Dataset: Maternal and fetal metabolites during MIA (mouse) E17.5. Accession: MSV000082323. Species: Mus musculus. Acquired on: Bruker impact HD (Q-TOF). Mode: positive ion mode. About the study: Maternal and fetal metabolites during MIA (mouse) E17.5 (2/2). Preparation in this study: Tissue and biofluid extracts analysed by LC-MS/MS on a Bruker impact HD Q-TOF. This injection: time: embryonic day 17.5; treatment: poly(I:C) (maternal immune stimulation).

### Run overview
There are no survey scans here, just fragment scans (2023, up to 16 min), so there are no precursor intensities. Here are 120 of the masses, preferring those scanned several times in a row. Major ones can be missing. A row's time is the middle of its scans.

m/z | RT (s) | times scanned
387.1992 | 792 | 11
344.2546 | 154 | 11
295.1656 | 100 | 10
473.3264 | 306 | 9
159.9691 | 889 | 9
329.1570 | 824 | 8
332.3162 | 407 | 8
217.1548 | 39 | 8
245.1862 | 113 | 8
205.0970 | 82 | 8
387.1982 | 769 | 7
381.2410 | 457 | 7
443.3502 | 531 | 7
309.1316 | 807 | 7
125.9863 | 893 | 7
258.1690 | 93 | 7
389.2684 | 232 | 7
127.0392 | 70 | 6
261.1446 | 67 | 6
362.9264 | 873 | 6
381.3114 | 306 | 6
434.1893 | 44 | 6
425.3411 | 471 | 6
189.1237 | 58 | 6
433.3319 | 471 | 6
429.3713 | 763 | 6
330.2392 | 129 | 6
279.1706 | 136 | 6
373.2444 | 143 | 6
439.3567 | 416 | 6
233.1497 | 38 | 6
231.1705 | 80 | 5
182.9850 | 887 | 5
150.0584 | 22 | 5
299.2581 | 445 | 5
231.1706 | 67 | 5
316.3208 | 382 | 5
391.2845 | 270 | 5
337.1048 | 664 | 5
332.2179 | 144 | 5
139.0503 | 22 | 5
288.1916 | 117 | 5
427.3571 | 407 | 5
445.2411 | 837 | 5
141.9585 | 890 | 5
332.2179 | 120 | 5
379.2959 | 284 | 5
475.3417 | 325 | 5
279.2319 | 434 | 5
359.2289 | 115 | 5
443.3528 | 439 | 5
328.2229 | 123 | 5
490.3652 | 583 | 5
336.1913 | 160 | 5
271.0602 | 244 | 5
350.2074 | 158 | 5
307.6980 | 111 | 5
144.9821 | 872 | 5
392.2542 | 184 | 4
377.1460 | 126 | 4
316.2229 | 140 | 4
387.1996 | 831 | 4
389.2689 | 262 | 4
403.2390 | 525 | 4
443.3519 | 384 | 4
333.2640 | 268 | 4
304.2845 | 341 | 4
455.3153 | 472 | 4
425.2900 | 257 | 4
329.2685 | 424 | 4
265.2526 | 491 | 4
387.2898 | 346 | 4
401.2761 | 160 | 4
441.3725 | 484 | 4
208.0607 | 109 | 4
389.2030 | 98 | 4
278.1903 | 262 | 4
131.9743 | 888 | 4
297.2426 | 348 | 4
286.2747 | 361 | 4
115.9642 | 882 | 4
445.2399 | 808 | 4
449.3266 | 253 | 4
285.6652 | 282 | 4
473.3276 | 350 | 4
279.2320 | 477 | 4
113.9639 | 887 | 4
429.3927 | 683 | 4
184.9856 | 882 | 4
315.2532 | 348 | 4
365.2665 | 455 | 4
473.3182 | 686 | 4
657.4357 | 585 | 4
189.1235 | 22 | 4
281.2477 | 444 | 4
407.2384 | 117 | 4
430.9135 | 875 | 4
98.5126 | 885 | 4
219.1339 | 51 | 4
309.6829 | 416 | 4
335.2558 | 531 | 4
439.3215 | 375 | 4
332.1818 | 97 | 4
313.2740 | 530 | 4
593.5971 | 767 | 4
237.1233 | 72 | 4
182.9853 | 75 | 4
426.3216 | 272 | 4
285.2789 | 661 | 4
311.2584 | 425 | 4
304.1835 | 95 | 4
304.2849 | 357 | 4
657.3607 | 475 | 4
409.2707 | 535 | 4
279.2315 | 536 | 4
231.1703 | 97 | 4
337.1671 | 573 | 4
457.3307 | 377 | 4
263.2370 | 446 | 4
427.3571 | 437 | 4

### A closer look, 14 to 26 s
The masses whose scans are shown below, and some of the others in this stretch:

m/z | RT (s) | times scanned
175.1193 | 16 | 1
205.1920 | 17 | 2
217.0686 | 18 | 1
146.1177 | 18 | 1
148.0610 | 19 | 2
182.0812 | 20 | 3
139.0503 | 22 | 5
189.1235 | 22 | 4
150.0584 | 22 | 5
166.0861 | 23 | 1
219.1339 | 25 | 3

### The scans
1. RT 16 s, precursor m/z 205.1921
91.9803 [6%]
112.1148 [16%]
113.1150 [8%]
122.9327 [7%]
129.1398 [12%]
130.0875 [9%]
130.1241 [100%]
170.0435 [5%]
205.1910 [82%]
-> By mass alone: 130.1241 C7H16NO+, 129.1398 C7H17N2+. Ranked ion formulas (unconfirmed): C10H25N2O2+, score 0.16. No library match.

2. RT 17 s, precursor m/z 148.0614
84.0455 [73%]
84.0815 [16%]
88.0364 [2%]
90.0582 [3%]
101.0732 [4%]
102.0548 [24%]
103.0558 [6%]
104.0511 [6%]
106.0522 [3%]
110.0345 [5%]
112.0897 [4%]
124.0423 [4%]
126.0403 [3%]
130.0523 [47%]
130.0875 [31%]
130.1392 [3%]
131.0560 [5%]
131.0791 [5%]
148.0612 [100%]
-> [M+H]+ of C5H9NO4, probably glutamic acid, NC(CCC(=O)O)C(=O)O. This scan alone may not settle the call. Estimated probability 0.86.
Peaks: 148.0612 = C5H10NO4+ (precursor) | 102.0548 = C4H8NO2+ | 84.0455 = C4H6NO+
Ranked candidates for C5H9NO4 [M+H]+: glutamic acid, NC(CCC(=O)O)C(=O)O 86% | other 14%

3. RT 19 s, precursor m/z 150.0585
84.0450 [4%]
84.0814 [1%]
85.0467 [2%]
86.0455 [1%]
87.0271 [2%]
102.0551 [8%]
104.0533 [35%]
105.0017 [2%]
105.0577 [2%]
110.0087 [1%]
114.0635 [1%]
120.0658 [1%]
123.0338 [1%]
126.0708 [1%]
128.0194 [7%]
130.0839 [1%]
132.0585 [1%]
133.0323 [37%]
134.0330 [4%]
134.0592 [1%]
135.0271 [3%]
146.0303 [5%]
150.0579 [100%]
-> [M+H]+ of C5H11NO2S, probably Methionine, CSCCC(N)C(=O)O. Estimated probability 0.89.
Peaks: 150.0579 = C5H12NO2S+ (precursor) | 133.0323 = C5H9O2S+ | 105.0017 = C3H5O2S+ | 104.0533 = C4H10NS+ | 102.0551 = C4H8NO2+ | 87.0271 = C4H7S+ | 84.0450 = C4H6NO+
Ranked candidates for C5H11NO2S [M+H]+: Methionine, CSCCC(N)C(=O)O 89% | other 11%

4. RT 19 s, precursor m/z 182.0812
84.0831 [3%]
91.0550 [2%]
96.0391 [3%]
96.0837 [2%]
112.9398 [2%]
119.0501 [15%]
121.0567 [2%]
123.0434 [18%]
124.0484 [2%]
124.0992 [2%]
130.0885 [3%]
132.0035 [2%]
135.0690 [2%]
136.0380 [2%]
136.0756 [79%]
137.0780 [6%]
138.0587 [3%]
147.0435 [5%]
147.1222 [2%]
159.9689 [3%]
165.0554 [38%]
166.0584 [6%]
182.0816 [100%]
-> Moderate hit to Tyrosine, NC(Cc1ccc(O)cc1)C(=O)O; C9H11NO3 as [M+H]+. The formula is firmer than the structure.
Peaks: 182.0816 = C9H12NO3+ (precursor) | 165.0554 = C9H9O3+ | 147.0435 = C9H7O2+ | 136.0756 = C8H10NO+ | 123.0434 = C7H7O2+ | 119.0501 = C8H7O+ | 91.0550 = C7H7+

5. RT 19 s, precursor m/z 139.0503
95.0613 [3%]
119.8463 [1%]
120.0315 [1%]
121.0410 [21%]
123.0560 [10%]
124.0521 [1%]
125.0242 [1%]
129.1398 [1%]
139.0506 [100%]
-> [M+H]+ of C6H6N2O2, probably Urocanic acid, O=C(O)C=Cc1cnc[nH]1. Estimated probability 0.87.
Peaks: 139.0506 = C6H7N2O2+ (precursor) | 121.0410 = C6H5N2O+ | 95.0613 = C5H7N2+
Ranked candidates for C6H6N2O2 [M+H]+: Urocanic acid, O=C(O)C=Cc1cnc[nH]1 87% | other 13%

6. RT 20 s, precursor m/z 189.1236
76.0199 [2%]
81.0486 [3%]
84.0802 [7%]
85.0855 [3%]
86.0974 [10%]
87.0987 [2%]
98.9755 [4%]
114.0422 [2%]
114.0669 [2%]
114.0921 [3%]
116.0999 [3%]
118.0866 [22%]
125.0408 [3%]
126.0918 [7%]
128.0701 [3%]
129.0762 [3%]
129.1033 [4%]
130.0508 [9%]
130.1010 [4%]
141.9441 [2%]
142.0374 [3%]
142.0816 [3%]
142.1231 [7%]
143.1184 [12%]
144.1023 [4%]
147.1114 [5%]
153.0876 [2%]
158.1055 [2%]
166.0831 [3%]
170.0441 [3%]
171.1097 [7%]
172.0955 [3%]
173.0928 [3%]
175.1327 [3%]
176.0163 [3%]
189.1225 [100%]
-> C8H17N2O3+; most likely C8H16N2O3 as [M+H]+. No structure assigned. Estimated probability 0.85.
Peaks: 189.1225 = C8H17N2O3+ (precursor) | 173.0928 = C7H13N2O3+ | 144.1023 = C7H14NO2+ | 143.1184 = C7H15N2O+ | 130.0508 = C5H8NO3+ | 129.1033 = C6H13N2O+ | 128.0701 = C6H10NO2+ | 126.0918 = C7H12NO+ | 118.0866 = C5H12NO2+ | 114.0921 = C6H12NO+ | 86.0974 = C5H12N+ | 84.0802 = C5H10N+
Ranked candidates for C8H16N2O3 [M+H]+: 2-(3-aminopropanoylamino)-3-methylbutanoic acid, CC(C)C(NC(=O)CCN)C(=O)O 20% | other 80%

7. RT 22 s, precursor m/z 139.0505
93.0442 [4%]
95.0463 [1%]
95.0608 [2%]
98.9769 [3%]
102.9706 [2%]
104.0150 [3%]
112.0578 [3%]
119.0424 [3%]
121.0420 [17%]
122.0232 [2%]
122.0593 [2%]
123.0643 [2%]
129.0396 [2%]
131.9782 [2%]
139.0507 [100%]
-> C6H7N2O2+; most likely C6H6N2O2 as [M+H]+. No structure assigned.

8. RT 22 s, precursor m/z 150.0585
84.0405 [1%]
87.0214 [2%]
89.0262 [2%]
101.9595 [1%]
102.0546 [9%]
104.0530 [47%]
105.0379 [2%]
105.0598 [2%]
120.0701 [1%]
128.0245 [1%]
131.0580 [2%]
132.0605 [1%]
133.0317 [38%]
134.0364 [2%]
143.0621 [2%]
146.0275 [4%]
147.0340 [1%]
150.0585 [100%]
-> [M+H]+ of C5H11NO2S, probably Methionine, CSCCC(N)C(=O)O. Estimated probability 0.89. Class: Carboxylic acids and derivatives.
Peaks: 150.0585 = C5H12NO2S+ (precursor) | 133.0317 = C5H9O2S+ | 105.0379 = C4H9OS+ | 104.0530 = C4H10NS+ | 102.0546 = C4H8NO2+
Ranked candidates for C5H11NO2S [M+H]+: Methionine, CSCCC(N)C(=O)O 89% | other 11%

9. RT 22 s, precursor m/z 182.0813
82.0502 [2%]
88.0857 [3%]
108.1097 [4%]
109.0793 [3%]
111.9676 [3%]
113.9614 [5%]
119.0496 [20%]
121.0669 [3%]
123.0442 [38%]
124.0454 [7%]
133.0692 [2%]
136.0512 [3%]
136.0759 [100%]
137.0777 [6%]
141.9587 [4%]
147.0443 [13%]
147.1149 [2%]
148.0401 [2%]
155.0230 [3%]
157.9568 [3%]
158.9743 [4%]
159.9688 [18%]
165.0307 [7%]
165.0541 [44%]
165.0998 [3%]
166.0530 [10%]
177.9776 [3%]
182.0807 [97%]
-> C9H11NO3, seen as [M+H]+; assigned to Tyrosine, NC(Cc1ccc(O)cc1)C(=O)O. Estimated probability 0.91.
Peaks: 182.0807 = C9H12NO3+ (precursor) | 165.0541 = C9H9O3+ | 147.0443 = C9H7O2+ | 136.0759 = C8H10NO+ tyrosine immonium | 123.0442 = C7H7O2+ | 119.0496 = C8H7O+
Ranked candidates for C9H11NO3 [M+H]+: Tyrosine, NC(Cc1ccc(O)cc1)C(=O)O 91% | other 9%

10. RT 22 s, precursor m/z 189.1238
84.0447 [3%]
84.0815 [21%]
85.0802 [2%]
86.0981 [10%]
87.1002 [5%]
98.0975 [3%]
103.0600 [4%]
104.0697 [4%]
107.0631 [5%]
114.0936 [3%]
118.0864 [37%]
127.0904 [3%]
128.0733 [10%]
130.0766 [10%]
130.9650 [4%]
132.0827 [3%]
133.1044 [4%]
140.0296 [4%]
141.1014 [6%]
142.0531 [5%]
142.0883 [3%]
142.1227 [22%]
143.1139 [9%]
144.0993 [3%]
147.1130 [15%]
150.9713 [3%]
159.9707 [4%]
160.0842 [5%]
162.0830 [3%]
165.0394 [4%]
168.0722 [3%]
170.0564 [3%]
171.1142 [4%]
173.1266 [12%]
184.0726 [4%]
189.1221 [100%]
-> C8H17N2O3+; most likely C8H16N2O3 as [M+H]+. No structure assigned.

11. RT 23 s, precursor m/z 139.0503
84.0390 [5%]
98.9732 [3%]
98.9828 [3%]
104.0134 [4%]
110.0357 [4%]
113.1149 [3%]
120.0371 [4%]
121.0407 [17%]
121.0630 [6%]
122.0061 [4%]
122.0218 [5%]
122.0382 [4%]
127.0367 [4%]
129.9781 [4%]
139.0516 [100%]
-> C6H7N2O2+; most likely C6H6N2O2 as [M+H]+. No structure assigned.

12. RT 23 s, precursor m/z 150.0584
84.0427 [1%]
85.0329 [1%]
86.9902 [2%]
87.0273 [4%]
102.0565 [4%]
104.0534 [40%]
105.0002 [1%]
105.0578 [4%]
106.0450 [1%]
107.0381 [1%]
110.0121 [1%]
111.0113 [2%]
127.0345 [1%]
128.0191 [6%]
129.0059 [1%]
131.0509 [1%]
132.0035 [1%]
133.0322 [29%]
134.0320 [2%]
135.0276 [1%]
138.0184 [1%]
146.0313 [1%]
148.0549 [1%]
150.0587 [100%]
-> [M+H]+ of C5H11NO2S, probably Methionine, CSCCC(N)C(=O)O. Estimated probability 0.85. Class: Carboxylic acids and derivatives. This scan alone may not settle the call.
Peaks: 133.0322 = C5H9O2S+ | 104.0534 = C4H10NS+ | 87.0273 = C4H7S+ | 86.9902 = C3H3OS+
Ranked candidates for C5H11NO2S [M+H]+: Methionine, CSCCC(N)C(=O)O 85% | other 15%

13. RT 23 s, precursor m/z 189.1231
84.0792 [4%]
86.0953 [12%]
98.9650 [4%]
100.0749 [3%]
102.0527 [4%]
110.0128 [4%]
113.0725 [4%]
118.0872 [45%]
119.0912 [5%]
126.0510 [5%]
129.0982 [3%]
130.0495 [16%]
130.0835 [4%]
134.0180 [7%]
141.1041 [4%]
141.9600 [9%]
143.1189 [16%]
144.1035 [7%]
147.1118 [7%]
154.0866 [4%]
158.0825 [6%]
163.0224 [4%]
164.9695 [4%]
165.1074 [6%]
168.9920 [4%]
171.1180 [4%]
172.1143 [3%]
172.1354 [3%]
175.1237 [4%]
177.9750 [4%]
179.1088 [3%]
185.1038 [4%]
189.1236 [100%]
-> C8H17N2O3+; most likely C8H16N2O3 as [M+H]+. No structure assigned. Estimated probability 0.98.
Peaks: 189.1236 = C8H17N2O3+ (precursor) | 158.0825 = C7H12NO3+ | 154.0866 = C8H12NO2+ | 147.1118 = C6H15N2O2+ | 143.1189 = C7H15N2O+ | 130.0495 = C5H8NO3+ | 118.0872 = C5H12NO2+ | 100.0749 = C5H10NO+ | 86.0953 = C5H12N+
Ranked candidates for C8H16N2O3 [M+H]+: 2-(3-aminopropanoylamino)-3-methylbutanoic acid, CC(C)C(NC(=O)CCN)C(=O)O 18% | Ala-Val, CC(N)C(=O)NC(C(=O)O)C(C)C 4% | other 78%

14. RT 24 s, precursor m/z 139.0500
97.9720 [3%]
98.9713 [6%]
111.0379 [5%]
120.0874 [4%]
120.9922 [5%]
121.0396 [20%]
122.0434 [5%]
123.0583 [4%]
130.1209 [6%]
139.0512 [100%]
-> C6H7N2O2+; most likely C6H6N2O2 as [M+H]+. No structure assigned.

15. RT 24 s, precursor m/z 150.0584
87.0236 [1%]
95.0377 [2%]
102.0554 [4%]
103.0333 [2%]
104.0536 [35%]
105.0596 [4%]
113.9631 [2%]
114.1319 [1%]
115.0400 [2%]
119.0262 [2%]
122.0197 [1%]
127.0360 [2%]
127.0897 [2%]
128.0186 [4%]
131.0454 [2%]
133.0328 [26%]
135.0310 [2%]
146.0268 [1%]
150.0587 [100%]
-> [M+H]+ of C5H11NO2S, probably Methionine, CSCCC(N)C(=O)O. This scan alone may not settle the call. Estimated probability 0.85.
Peaks: 150.0587 = C5H12NO2S+ (precursor) | 133.0328 = C5H9O2S+ | 104.0536 = C4H10NS+ | 102.0554 = C4H8NO2+
Ranked candidates for C5H11NO2S [M+H]+: Methionine, CSCCC(N)C(=O)O 85% | other 15%

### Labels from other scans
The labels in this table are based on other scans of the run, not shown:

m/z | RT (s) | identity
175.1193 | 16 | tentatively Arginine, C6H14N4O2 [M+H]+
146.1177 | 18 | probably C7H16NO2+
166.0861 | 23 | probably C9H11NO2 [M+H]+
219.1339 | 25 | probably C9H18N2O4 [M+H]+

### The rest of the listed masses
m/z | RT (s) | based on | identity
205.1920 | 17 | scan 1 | not assigned
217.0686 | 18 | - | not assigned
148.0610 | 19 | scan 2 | likely glutamic acid, C5H9NO4 [M+H]+
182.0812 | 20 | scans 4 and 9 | Tyrosine, C9H11NO3 [M+H]+
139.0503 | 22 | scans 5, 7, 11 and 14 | likely Urocanic acid, C6H6N2O2 [M+H]+
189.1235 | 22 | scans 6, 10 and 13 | probably C8H16N2O3 [M+H]+
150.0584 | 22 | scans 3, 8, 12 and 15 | likely Methionine, C5H11NO2S [M+H]+